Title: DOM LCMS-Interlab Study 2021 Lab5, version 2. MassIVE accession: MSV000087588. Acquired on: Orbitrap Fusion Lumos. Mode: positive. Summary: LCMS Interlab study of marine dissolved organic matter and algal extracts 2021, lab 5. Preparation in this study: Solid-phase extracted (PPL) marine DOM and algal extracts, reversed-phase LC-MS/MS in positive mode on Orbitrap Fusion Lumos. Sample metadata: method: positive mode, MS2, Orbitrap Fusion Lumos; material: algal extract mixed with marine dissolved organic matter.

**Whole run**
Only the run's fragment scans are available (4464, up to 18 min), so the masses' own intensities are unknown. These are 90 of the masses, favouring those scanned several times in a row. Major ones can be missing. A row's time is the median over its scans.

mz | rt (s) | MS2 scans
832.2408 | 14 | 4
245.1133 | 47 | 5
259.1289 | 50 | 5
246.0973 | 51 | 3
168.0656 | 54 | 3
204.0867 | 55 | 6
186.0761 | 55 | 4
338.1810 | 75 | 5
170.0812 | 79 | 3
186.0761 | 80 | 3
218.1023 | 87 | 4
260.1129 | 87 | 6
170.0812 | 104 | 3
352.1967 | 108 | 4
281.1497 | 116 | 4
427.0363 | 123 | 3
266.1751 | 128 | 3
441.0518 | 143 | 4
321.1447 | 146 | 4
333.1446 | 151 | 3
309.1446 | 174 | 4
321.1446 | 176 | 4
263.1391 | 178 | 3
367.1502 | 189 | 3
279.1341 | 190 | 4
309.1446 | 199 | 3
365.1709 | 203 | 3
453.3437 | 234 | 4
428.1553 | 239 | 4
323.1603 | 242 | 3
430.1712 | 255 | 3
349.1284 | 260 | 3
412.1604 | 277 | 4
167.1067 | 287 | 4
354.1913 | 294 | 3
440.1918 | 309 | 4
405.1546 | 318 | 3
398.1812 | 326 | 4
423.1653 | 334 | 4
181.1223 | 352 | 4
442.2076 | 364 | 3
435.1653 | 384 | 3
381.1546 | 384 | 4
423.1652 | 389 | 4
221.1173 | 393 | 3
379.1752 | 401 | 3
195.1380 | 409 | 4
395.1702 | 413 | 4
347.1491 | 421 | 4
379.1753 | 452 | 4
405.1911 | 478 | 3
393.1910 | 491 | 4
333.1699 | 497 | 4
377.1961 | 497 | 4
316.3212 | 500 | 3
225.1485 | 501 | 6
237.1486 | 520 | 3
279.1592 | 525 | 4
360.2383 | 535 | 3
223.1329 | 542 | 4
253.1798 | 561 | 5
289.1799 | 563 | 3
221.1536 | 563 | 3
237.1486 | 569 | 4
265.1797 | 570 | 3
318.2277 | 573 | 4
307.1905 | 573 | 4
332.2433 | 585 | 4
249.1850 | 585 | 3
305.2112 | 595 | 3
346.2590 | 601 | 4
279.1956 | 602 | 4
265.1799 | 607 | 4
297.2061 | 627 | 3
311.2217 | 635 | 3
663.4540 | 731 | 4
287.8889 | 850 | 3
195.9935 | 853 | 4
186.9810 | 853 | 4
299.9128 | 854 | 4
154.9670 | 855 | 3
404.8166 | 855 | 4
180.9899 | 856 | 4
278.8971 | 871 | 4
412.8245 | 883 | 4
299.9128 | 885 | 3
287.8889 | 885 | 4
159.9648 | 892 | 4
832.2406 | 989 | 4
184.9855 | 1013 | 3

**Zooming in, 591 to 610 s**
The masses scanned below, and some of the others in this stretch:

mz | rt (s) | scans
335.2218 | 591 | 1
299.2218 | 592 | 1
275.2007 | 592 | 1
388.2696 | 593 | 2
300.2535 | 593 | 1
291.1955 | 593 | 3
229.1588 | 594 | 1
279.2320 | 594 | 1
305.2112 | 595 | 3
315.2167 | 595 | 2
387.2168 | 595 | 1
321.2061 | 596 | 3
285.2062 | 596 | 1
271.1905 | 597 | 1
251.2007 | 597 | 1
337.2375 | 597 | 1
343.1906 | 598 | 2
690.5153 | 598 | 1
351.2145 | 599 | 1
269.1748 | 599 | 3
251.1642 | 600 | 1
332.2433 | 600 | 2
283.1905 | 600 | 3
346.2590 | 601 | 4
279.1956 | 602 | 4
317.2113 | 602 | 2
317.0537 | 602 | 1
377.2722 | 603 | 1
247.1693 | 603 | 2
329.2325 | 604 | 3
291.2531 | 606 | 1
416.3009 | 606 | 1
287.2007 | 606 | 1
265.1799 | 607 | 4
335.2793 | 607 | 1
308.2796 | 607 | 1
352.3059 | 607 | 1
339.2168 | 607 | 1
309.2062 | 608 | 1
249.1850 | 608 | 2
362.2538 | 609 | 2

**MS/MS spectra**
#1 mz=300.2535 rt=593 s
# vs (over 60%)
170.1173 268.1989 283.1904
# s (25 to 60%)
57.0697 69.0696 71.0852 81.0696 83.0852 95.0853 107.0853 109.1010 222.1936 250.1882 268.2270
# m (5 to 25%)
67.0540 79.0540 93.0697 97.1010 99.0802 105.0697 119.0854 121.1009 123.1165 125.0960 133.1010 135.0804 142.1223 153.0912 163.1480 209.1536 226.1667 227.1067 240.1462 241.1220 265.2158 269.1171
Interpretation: Composition C17H34NO3+; not identified further.
Fragment ions:
268.2270 C16H30NO2+ loss of CH4O
265.2158 C17H29O2+ loss of H2O + NH3
170.1173 C9H16NO2+
163.1480 C12H19+
153.0912 C9H13O2+
135.0804 C9H11O+
133.1010 C10H13+
125.0960 C8H13O+
123.1165 C9H15+
121.1009 C9H13+
119.0854 C9H11+
109.1010 C8H13+
107.0853 C8H11+
105.0697 C8H9+
99.0802 C6H11O+
97.1010 C7H13+
95.0853 C7H11+
93.0697 C7H9+
83.0852 C6H11+
81.0696 C6H9+
79.0540 C6H7+
71.0852 C5H11+
69.0696 C5H9+
67.0540 C5H7+
57.0697 C4H9+

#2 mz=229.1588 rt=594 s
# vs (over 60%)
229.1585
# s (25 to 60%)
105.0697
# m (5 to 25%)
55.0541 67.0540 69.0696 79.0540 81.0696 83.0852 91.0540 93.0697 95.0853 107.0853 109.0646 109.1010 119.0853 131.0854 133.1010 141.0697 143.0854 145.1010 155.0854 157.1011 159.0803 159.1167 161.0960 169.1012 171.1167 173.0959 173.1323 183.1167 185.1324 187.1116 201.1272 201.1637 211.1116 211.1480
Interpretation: Composition C16H21O+; not identified further.
Fragment ions:
229.1585 C16H21O+ (precursor)
211.1480 C16H19+ loss of H2O
201.1637 C15H21+ loss of CO
201.1272 C14H17O+ loss of C2H4
187.1116 C13H15O+ loss of C3H6
185.1324 C14H17+ loss of C2H4O
183.1167 C14H15+ loss of C2H6O
173.1323 C13H17+ loss of C3H4O
173.0959 C12H13O+ loss of C4H8
171.1167 C13H15+ loss of C3H6O
169.1012 C13H13+ loss of C3H8O
161.0960 C11H13O+ loss of C5H8
159.1167 C12H15+ loss of C4H6O
159.0803 C11H11O+ loss of C5H10
157.1011 C12H13+ loss of C4H8O
155.0854 C12H11+ loss of C4H10O
145.1010 C11H13+ loss of C5H8O
143.0854 C11H11+ loss of C5H10O
141.0697 C11H9+ loss of C5H12O
133.1010 C10H13+ loss of C6H8O
131.0854 C10H11+ loss of C6H10O
119.0853 C9H11+
109.1010 C8H13+
109.0646 C7H9O+
107.0853 C8H11+
105.0697 C8H9+
95.0853 C7H11+
93.0697 C7H9+
91.0540 C7H7+
83.0852 C6H11+
81.0696 C6H9+
79.0540 C6H7+
69.0696 C5H9+
67.0540 C5H7+
55.0541 C4H7+

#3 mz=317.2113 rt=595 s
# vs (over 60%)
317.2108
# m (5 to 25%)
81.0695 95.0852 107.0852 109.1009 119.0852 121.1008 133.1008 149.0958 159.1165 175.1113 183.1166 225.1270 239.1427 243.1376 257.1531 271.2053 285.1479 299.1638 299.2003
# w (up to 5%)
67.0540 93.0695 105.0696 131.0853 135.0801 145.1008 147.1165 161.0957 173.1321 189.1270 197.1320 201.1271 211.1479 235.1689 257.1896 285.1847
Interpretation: Composition C20H29O3+; not identified further.
Fragment ions:
317.2108 C20H29O3+ (precursor)
299.2003 C20H27O2+ loss of H2O
285.1847 C19H25O2+ loss of CH4O
271.2053 C19H27O+ loss of CH2O2
257.1896 C18H25O+ loss of C2H4O2
257.1531 C17H21O2+ loss of C3H8O
243.1376 C16H19O2+ loss of C4H10O
239.1427 C17H19O+
235.1689 C15H23O2+ loss of C5H6O
211.1479 C16H19+
201.1271 C14H17O+
197.1320 C15H17+
189.1270 C13H17O+
183.1166 C14H15+
175.1113 C12H15O+
173.1321 C13H17+
161.0957 C11H13O+
159.1165 C12H15+
149.0958 C10H13O+
147.1165 C11H15+
145.1008 C11H13+
135.0801 C9H11O+
133.1008 C10H13+
131.0853 C10H11+
121.1008 C9H13+
119.0852 C9H11+
109.1009 C8H13+
107.0852 C8H11+
105.0696 C8H9+
95.0852 C7H11+
93.0695 C7H9+
81.0695 C6H9+
67.0540 C5H7+

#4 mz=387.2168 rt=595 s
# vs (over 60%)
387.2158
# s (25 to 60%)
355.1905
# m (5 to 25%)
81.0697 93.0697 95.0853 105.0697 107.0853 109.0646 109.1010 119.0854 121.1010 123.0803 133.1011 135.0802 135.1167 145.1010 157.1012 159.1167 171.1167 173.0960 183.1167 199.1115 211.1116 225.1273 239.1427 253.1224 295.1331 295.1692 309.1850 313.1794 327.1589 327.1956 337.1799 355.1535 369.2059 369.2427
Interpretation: Composition C23H31O5+; not identified further.
Fragment ions:
387.2158 C23H31O5+ (precursor)
369.2059 C23H29O4+ loss of H2O
355.1905 C22H27O4+ loss of CH4O
337.1799 C22H25O3+
327.1956 C21H27O3+ loss of C2H4O2
327.1589 C20H23O4+ loss of C3H8O
313.1794 C20H25O3+ loss of C3H6O2
309.1850 C21H25O2+ loss of C2H6O3
295.1692 C20H23O2+ loss of C3H8O3
253.1224 C17H17O2+
239.1427 C17H19O+
225.1273 C16H17O+
211.1116 C15H15O+
199.1115 C14H15O+
183.1167 C14H15+
173.0960 C12H13O+
171.1167 C13H15+
159.1167 C12H15+
157.1012 C12H13+
145.1010 C11H13+
135.1167 C10H15+
135.0802 C9H11O+
133.1011 C10H13+
123.0803 C8H11O+
121.1010 C9H13+
119.0854 C9H11+
109.1010 C8H13+
109.0646 C7H9O+
107.0853 C8H11+
105.0697 C8H9+
95.0853 C7H11+
93.0697 C7H9+
81.0697 C6H9+

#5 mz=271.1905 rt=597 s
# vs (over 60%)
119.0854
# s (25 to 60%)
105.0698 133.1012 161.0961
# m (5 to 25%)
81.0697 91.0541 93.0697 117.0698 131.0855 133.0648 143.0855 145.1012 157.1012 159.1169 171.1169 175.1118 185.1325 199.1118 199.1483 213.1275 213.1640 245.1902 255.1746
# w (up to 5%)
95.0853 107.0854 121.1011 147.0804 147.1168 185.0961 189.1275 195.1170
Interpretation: C15H27O4+; most likely C15H26O4 as [M+H]+. No structure assigned.
Fragment ions:
199.1483 C15H19+
189.1275 C13H17O+
185.1325 C14H17+
175.1118 C12H15O+
171.1169 C13H15+
159.1169 C12H15+
157.1012 C12H13+
147.1168 C11H15+
147.0804 C10H11O+
145.1012 C11H13+
143.0855 C11H11+
133.1012 C10H13+
133.0648 C9H9O+
131.0855 C10H11+
121.1011 C9H13+
119.0854 C9H11+
117.0698 C9H9+
107.0854 C8H11+
105.0698 C8H9+
95.0853 C7H11+
93.0697 C7H9+
91.0541 C7H7+
81.0697 C6H9+

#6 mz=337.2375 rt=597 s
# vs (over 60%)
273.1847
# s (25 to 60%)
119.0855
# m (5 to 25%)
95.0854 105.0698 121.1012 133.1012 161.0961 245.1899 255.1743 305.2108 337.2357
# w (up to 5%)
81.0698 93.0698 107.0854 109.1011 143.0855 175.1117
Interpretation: Composition C20H33O4+; not identified further.
Fragment ions:
337.2357 C20H33O4+ (precursor)
305.2108 C19H29O3+ loss of CH4O
273.1847 C18H25O2+
255.1743 C18H23O+
245.1899 C17H25O+ loss of C3H8O3
175.1117 C12H15O+
161.0961 C11H13O+
143.0855 C11H11+
133.1012 C10H13+
121.1012 C9H13+
119.0855 C9H11+
109.1011 C8H13+
107.0854 C8H11+
105.0698 C8H9+
95.0854 C7H11+
93.0698 C7H9+
81.0698 C6H9+

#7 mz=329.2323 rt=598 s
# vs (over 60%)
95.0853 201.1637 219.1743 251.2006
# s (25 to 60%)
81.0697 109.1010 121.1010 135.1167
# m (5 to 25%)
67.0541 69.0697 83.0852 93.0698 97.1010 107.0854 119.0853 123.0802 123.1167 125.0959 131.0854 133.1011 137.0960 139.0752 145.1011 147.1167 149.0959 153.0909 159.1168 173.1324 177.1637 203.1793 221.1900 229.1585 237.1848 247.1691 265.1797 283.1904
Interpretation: C18H33O5+; most likely C18H32O5 as [M+H]+. No structure assigned.
Fragment ions:
283.1904 C16H27O4+ loss of C2H6O
265.1797 C16H25O3+
251.2006 C16H27O2+ loss of C2H6O3
247.1691 C16H23O2+
237.1848 C15H25O2+ loss of C3H8O3
229.1585 C16H21O+
221.1900 C15H25O+
219.1743 C15H23O+
203.1793 C15H23+
201.1637 C15H21+
177.1637 C13H21+
173.1324 C13H17+
159.1168 C12H15+
153.0909 C9H13O2+
149.0959 C10H13O+
147.1167 C11H15+
145.1011 C11H13+
139.0752 C8H11O2+
137.0960 C9H13O+
135.1167 C10H15+
133.1011 C10H13+
131.0854 C10H11+
125.0959 C8H13O+
123.1167 C9H15+
123.0802 C8H11O+
121.1010 C9H13+
119.0853 C9H11+
109.1010 C8H13+
107.0854 C8H11+
97.1010 C7H13+
95.0853 C7H11+
93.0698 C7H9+
83.0852 C6H11+
81.0697 C6H9+
69.0697 C5H9+
67.0541 C5H7+

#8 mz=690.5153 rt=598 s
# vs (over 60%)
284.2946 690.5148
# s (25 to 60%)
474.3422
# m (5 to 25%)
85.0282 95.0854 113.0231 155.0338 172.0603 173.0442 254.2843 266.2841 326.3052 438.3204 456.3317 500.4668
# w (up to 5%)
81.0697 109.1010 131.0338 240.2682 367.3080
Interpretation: Best formula C37H71NO10 as [M+H]+; not identified further.
Fragment ions:
690.5148 C37H72NO10+ (precursor)
500.4668 C30H62NO4+
474.3422 C25H48NO7+
456.3317 C25H46NO6+
326.3052 C20H40NO2+
284.2946 C18H38NO+
266.2841 C18H36N+
254.2843 C17H36N+
240.2682 C16H34N+
173.0442 C7H9O5+
172.0603 C7H10NO4+
155.0338 C7H7O4+
131.0338 C5H7O4+
113.0231 C5H5O3+
109.1010 C8H13+
95.0854 C7H11+
85.0282 C4H5O2+
81.0697 C6H9+

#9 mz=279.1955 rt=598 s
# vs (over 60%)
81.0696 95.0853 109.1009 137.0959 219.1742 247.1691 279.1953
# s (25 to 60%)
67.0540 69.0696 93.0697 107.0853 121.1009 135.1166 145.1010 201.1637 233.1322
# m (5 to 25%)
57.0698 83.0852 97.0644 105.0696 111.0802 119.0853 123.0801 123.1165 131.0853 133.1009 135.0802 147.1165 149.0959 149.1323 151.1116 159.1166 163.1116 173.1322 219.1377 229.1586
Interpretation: Composition C17H27O3+; not identified further.
Fragment ions:
279.1953 C17H27O3+ (precursor)
247.1691 C16H23O2+ loss of CH4O
229.1586 C16H21O+
219.1742 C15H23O+ loss of C2H4O2
219.1377 C14H19O2+ loss of C3H8O
201.1637 C15H21+ loss of C2H6O3
173.1322 C13H17+
163.1116 C11H15O+
159.1166 C12H15+
151.1116 C10H15O+
149.1323 C11H17+
149.0959 C10H13O+
147.1165 C11H15+
145.1010 C11H13+
137.0959 C9H13O+
135.1166 C10H15+
135.0802 C9H11O+
133.1009 C10H13+
131.0853 C10H11+
123.1165 C9H15+
123.0801 C8H11O+
121.1009 C9H13+
119.0853 C9H11+
111.0802 C7H11O+
109.1009 C8H13+
107.0853 C8H11+
105.0696 C8H9+
97.0644 C6H9O+
95.0853 C7H11+
93.0697 C7H9+
83.0852 C6H11+
81.0696 C6H9+
69.0696 C5H9+
67.0540 C5H7+
57.0698 C4H9+

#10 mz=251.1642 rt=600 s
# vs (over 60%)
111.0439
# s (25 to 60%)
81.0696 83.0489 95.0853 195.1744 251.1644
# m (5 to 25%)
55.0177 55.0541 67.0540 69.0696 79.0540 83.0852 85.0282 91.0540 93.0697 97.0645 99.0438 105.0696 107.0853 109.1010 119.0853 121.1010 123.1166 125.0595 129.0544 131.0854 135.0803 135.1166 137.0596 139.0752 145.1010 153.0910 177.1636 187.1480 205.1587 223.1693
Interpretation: Composition C15H23O3+; not identified further.
Fragment ions:
251.1644 C15H23O3+ (precursor)
223.1693 C14H23O2+ loss of CO
205.1587 C14H21O+ loss of CH2O2
195.1744 C13H23O+ loss of C2O2
187.1480 C14H19+ loss of CH2O2 + H2O
177.1636 C13H21+ loss of C2H2O3
153.0910 C9H13O2+ loss of C6H10O
145.1010 C11H13+
139.0752 C8H11O2+
137.0596 C8H9O2+
135.1166 C10H15+
135.0803 C9H11O+
131.0854 C10H11+
129.0544 C6H9O3+
125.0595 C7H9O2+
123.1166 C9H15+
121.1010 C9H13+
119.0853 C9H11+
111.0439 C6H7O2+
109.1010 C8H13+
107.0853 C8H11+
105.0696 C8H9+
99.0438 C5H7O2+
97.0645 C6H9O+
95.0853 C7H11+
93.0697 C7H9+
91.0540 C7H7+
85.0282 C4H5O2+
83.0852 C6H11+
83.0489 C5H7O+
81.0696 C6H9+
79.0540 C6H7+
69.0696 C5H9+
67.0540 C5H7+
55.0541 C4H7+
55.0177 C3H3O+

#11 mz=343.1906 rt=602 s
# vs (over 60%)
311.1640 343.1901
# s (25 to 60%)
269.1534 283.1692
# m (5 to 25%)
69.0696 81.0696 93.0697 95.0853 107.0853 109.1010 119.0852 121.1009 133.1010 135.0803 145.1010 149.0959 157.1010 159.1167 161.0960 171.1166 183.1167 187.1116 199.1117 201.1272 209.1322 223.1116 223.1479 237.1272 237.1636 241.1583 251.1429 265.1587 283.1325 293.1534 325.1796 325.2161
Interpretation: Composition C21H27O4+; not identified further.
Fragment ions:
343.1901 C21H27O4+ (precursor)
325.1796 C21H25O3+ loss of H2O
311.1640 C20H23O3+ loss of CH4O
293.1534 C20H21O2+
283.1692 C19H23O2+ loss of C2H4O2
283.1325 C18H19O3+ loss of C3H8O
269.1534 C18H21O2+ loss of C3H6O2
265.1587 C19H21O+ loss of C2H6O3
251.1429 C18H19O+ loss of C3H8O3
241.1583 C17H21O+
237.1636 C18H21+
237.1272 C17H17O+
223.1479 C17H19+
223.1116 C16H15O+
209.1322 C16H17+
201.1272 C14H17O+
199.1117 C14H15O+
187.1116 C13H15O+
183.1167 C14H15+
171.1166 C13H15+
161.0960 C11H13O+
159.1167 C12H15+
157.1010 C12H13+
149.0959 C10H13O+
145.1010 C11H13+
135.0803 C9H11O+
133.1010 C10H13+
121.1009 C9H13+
119.0852 C9H11+
109.1010 C8H13+
107.0853 C8H11+
95.0853 C7H11+
93.0697 C7H9+
81.0696 C6H9+
69.0696 C5H9+

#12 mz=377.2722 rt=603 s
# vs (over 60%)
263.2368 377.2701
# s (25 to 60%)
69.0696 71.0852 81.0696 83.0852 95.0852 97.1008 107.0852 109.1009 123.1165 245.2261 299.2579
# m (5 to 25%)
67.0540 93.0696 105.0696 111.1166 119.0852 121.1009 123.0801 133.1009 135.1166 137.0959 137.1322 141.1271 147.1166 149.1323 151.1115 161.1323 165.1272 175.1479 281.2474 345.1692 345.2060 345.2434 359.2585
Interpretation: Formula only (level 4): C20H40O4S, [M+H]+.
Fragment ions:
377.2701 C20H41O4S+ (precursor)
299.2579 C18H35O3+ loss of C2H6OS
281.2474 C18H33O2+
263.2368 C18H31O+
245.2261 C18H29+
175.1479 C13H19+
165.1272 C11H17O+
161.1323 C12H17+
151.1115 C10H15O+
149.1323 C11H17+
147.1166 C11H15+
141.1271 C9H17O+
137.1322 C10H17+
137.0959 C9H13O+
135.1166 C10H15+
133.1009 C10H13+
123.1165 C9H15+
123.0801 C8H11O+
121.1009 C9H13+
119.0852 C9H11+
111.1166 C8H15+
109.1009 C8H13+
107.0852 C8H11+
105.0696 C8H9+
97.1008 C7H13+
95.0852 C7H11+
93.0696 C7H9+
83.0852 C6H11+
81.0696 C6H9+
71.0852 C5H11+
69.0696 C5H9+
67.0540 C5H7+

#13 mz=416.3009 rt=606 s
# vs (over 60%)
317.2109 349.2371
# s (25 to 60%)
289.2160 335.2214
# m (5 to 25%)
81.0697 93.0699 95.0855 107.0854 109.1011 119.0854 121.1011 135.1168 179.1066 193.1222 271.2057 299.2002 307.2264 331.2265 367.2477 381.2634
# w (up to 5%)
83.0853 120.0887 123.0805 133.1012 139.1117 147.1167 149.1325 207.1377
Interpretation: Composition C22H42NO6+; not identified further.
Fragment ions:
381.2634 C22H37O5+ loss of H2O + NH3
367.2477 C21H35O5+
349.2371 C21H33O4+
335.2214 C20H31O4+
331.2265 C21H31O3+
317.2109 C20H29O3+
307.2264 C19H31O3+
299.2002 C20H27O2+
289.2160 C19H29O2+
271.2057 C19H27O+
207.1377 C13H19O2+
193.1222 C12H17O2+
179.1066 C11H15O2+
149.1325 C11H17+
147.1167 C11H15+
139.1117 C9H15O+
135.1168 C10H15+
133.1012 C10H13+
123.0805 C8H11O+
121.1011 C9H13+
119.0854 C9H11+
109.1011 C8H13+
107.0854 C8H11+
95.0855 C7H11+
93.0699 C7H9+
83.0853 C6H11+
81.0697 C6H9+

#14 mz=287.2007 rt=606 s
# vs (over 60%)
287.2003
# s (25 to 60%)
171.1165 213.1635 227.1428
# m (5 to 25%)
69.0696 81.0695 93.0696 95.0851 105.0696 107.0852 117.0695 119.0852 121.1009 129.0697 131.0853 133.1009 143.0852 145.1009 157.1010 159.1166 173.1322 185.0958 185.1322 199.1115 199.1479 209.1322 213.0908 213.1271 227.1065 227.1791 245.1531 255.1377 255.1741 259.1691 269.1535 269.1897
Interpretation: Composition C19H27O2+; not identified further.
Fragment ions:
287.2003 C19H27O2+ (precursor)
269.1897 C19H25O+ loss of H2O
259.1691 C17H23O2+ loss of C2H4
255.1741 C18H23O+ loss of CH4O
245.1531 C16H21O2+ loss of C3H6
227.1791 C17H23+ loss of C2H4O2
227.1428 C16H19O+ loss of C3H8O
213.1635 C16H21+ loss of C3H6O2
213.1271 C15H17O+ loss of C4H10O
209.1322 C16H17+
199.1479 C15H19+ loss of C4H8O2
199.1115 C14H15O+ loss of C5H12O
185.1322 C14H17+
185.0958 C13H13O+
173.1322 C13H17+
171.1165 C13H15+
159.1166 C12H15+
157.1010 C12H13+
145.1009 C11H13+
143.0852 C11H11+
133.1009 C10H13+
131.0853 C10H11+
129.0697 C10H9+
121.1009 C9H13+
119.0852 C9H11+
117.0695 C9H9+
107.0852 C8H11+
105.0696 C8H9+
95.0851 C7H11+
93.0696 C7H9+
81.0695 C6H9+
69.0696 C5H9+

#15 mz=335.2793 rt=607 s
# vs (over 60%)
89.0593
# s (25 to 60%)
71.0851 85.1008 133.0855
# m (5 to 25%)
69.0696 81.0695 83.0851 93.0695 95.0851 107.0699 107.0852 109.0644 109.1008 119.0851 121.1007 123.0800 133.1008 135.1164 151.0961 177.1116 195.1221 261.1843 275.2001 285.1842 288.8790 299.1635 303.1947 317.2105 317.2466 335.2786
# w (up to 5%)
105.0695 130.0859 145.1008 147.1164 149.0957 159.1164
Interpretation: C18H39O5+; most likely C18H38O5 as [M+H]+. No structure assigned. Class: Organooxygen compounds.
Fragment ions:
335.2786 C18H39O5+ (precursor)
195.1221 C8H19O5+
159.1164 C12H15+
151.0961 C6H15O4+
149.0957 C10H13O+
147.1164 C11H15+
145.1008 C11H13+
135.1164 C10H15+
133.1008 C10H13+
123.0800 C8H11O+
121.1007 C9H13+
119.0851 C9H11+
109.1008 C8H13+
109.0644 C7H9O+
107.0852 C8H11+
107.0699 C4H11O3+
105.0695 C8H9+
95.0851 C7H11+
93.0695 C7H9+
85.1008 C6H13+
83.0851 C6H11+
81.0695 C6H9+
71.0851 C5H11+
69.0696 C5H9+

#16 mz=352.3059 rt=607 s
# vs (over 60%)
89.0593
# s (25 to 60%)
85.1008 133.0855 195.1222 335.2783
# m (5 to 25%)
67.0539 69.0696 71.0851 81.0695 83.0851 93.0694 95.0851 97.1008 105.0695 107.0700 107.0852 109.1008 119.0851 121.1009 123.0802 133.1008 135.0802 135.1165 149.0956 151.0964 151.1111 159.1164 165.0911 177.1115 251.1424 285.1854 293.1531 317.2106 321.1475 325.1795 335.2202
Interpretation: Comes out with scan 15, and together they fit one molecule, C18H38O5, as [M+H]+ there and [M+NH4]+ here. So this ion is probably C18H42NO5+.
Fragment ions:
335.2783 C18H39O5+ loss of NH3
195.1222 C8H19O5+
159.1164 C12H15+
151.1111 C10H15O+
151.0964 C6H15O4+
149.0956 C10H13O+
135.1165 C10H15+
135.0802 C9H11O+
133.1008 C10H13+
123.0802 C8H11O+
121.1009 C9H13+
119.0851 C9H11+
109.1008 C8H13+
107.0852 C8H11+
107.0700 C4H11O3+
105.0695 C8H9+
97.1008 C7H13+
95.0851 C7H11+
93.0694 C7H9+
85.1008 C6H13+
83.0851 C6H11+
81.0695 C6H9+
71.0851 C5H11+
69.0696 C5H9+
67.0539 C5H7+
Chance of each structure for C18H38O5 [M+NH4]+:
0.19 2-[2-[2-(2-decoxyethoxy)ethoxy]ethoxy]ethanol, CCCCCCCCCCOCCOCCOCCOCCO
0.81 something else

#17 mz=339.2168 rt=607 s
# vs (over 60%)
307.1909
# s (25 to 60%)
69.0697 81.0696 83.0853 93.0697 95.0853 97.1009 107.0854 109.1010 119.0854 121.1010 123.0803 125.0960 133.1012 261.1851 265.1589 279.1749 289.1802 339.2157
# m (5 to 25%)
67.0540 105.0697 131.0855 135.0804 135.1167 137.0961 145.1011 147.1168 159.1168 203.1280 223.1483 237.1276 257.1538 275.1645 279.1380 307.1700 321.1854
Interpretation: Composition C19H31O5+; not identified further.
Fragment ions:
339.2157 C19H31O5+ (precursor)
307.1909 C18H27O4+ loss of CH4O
289.1802 C18H25O3+
275.1645 C17H23O3+
261.1851 C17H25O2+ loss of C2H6O3
257.1538 C17H21O2+
237.1276 C17H17O+
223.1483 C17H19+
203.1280 C10H19O4+
159.1168 C12H15+
147.1168 C11H15+
145.1011 C11H13+
137.0961 C9H13O+
135.1167 C10H15+
135.0804 C9H11O+
133.1012 C10H13+
131.0855 C10H11+
125.0960 C8H13O+
123.0803 C8H11O+
121.1010 C9H13+
119.0854 C9H11+
109.1010 C8H13+
107.0854 C8H11+
105.0697 C8H9+
97.1009 C7H13+
95.0853 C7H11+
93.0697 C7H9+
83.0853 C6H11+
81.0696 C6H9+
69.0697 C5H9+
67.0540 C5H7+

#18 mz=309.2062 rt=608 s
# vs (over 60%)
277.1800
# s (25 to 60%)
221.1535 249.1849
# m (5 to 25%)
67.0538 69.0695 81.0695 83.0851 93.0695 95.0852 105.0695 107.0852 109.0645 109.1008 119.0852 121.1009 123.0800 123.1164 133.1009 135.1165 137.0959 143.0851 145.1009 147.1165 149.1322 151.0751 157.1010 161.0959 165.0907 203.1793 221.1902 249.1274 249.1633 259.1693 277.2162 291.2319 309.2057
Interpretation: Composition C18H29O4+; not identified further.
Fragment ions:
309.2057 C18H29O4+ (precursor)
277.1800 C17H25O3+ loss of CH4O
259.1693 C17H23O2+
249.1849 C16H25O2+ loss of C2H4O2
221.1902 C15H25O+ loss of C3H4O3
221.1535 C14H21O2+ loss of C4H8O2
203.1793 C15H23+
165.0907 C10H13O2+
161.0959 C11H13O+
157.1010 C12H13+
151.0751 C9H11O2+
149.1322 C11H17+
147.1165 C11H15+
145.1009 C11H13+
143.0851 C11H11+
137.0959 C9H13O+
135.1165 C10H15+
133.1009 C10H13+
123.1164 C9H15+
123.0800 C8H11O+
121.1009 C9H13+
119.0852 C9H11+
109.1008 C8H13+
109.0645 C7H9O+
107.0852 C8H11+
105.0695 C8H9+
95.0852 C7H11+
93.0695 C7H9+
83.0851 C6H11+
81.0695 C6H9+
69.0695 C5H9+
67.0538 C5H7+

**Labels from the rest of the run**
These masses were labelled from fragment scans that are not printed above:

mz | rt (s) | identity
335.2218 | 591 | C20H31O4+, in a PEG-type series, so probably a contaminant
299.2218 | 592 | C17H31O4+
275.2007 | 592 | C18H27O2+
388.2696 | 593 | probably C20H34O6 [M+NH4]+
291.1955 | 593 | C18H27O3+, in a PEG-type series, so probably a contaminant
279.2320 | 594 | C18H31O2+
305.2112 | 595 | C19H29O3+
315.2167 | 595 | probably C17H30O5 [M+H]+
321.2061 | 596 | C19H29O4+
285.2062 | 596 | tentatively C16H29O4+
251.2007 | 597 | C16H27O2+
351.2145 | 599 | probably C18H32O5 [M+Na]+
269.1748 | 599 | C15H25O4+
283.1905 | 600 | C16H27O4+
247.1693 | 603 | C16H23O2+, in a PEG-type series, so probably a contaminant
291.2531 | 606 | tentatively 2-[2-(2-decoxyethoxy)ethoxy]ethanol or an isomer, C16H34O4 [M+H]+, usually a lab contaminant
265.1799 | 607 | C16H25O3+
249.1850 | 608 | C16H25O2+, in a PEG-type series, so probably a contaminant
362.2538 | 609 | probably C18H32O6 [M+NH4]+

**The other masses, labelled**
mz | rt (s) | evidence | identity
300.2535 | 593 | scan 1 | C17H34NO3+
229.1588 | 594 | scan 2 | C16H21O+
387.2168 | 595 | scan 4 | C23H31O5+
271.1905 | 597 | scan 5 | probably C15H26O4 [M+H]+
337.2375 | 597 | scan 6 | C20H33O4+, in a PEG-type series, so probably a contaminant
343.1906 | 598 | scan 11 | C21H27O4+
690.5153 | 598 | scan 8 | probably C37H71NO10 [M+H]+
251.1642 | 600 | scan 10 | C15H23O3+
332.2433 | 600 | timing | probably [M+NH4]+ of the molecule that gives 315.2167 (C17H30O5)
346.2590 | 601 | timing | probably [M+NH4]+ of the molecule that gives 329.2325 (C18H32O5)
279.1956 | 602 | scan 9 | C17H27O3+
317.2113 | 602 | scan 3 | C20H29O3+
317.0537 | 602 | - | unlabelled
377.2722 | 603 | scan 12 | probably C20H40O4S [M+H]+
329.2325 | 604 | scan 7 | probably C18H32O5 [M+H]+
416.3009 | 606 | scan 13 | C22H42NO6+
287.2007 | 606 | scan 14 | C19H27O2+
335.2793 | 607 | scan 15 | probably C18H38O5 [M+H]+
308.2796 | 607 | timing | probably [M+NH4]+ of the molecule that gives 291.2531 (tentatively 2-[2-(2-decoxyethoxy)ethoxy]ethanol or an isomer), usually a lab contaminant
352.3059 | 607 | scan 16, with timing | probably [M+NH4]+ of the molecule that gives 335.2793 (C18H38O5)
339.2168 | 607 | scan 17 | C19H31O5+
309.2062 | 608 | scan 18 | C18H29O4+

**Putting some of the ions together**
- At 595 s, 2 masses probably come from one molecule, C17H30O5: 315.2167 [M+H]+ and 332.2433 [M+NH4]+.
- At 604 s, 2 masses probably come from one molecule, C18H32O5: 329.2325 [M+H]+ and 346.2590 [M+NH4]+.
- At 606 s, 2 masses probably come from one molecule, tentatively 2-[2-(2-decoxyethoxy)ethoxy]ethanol or an isomer (C16H34O4), usually a lab contaminant: 291.2531 [M+H]+ and 308.2796 [M+NH4]+.
- At 607 s, 2 masses probably come from one molecule, C18H38O5: 335.2793 [M+H]+ and 352.3059 [M+NH4]+.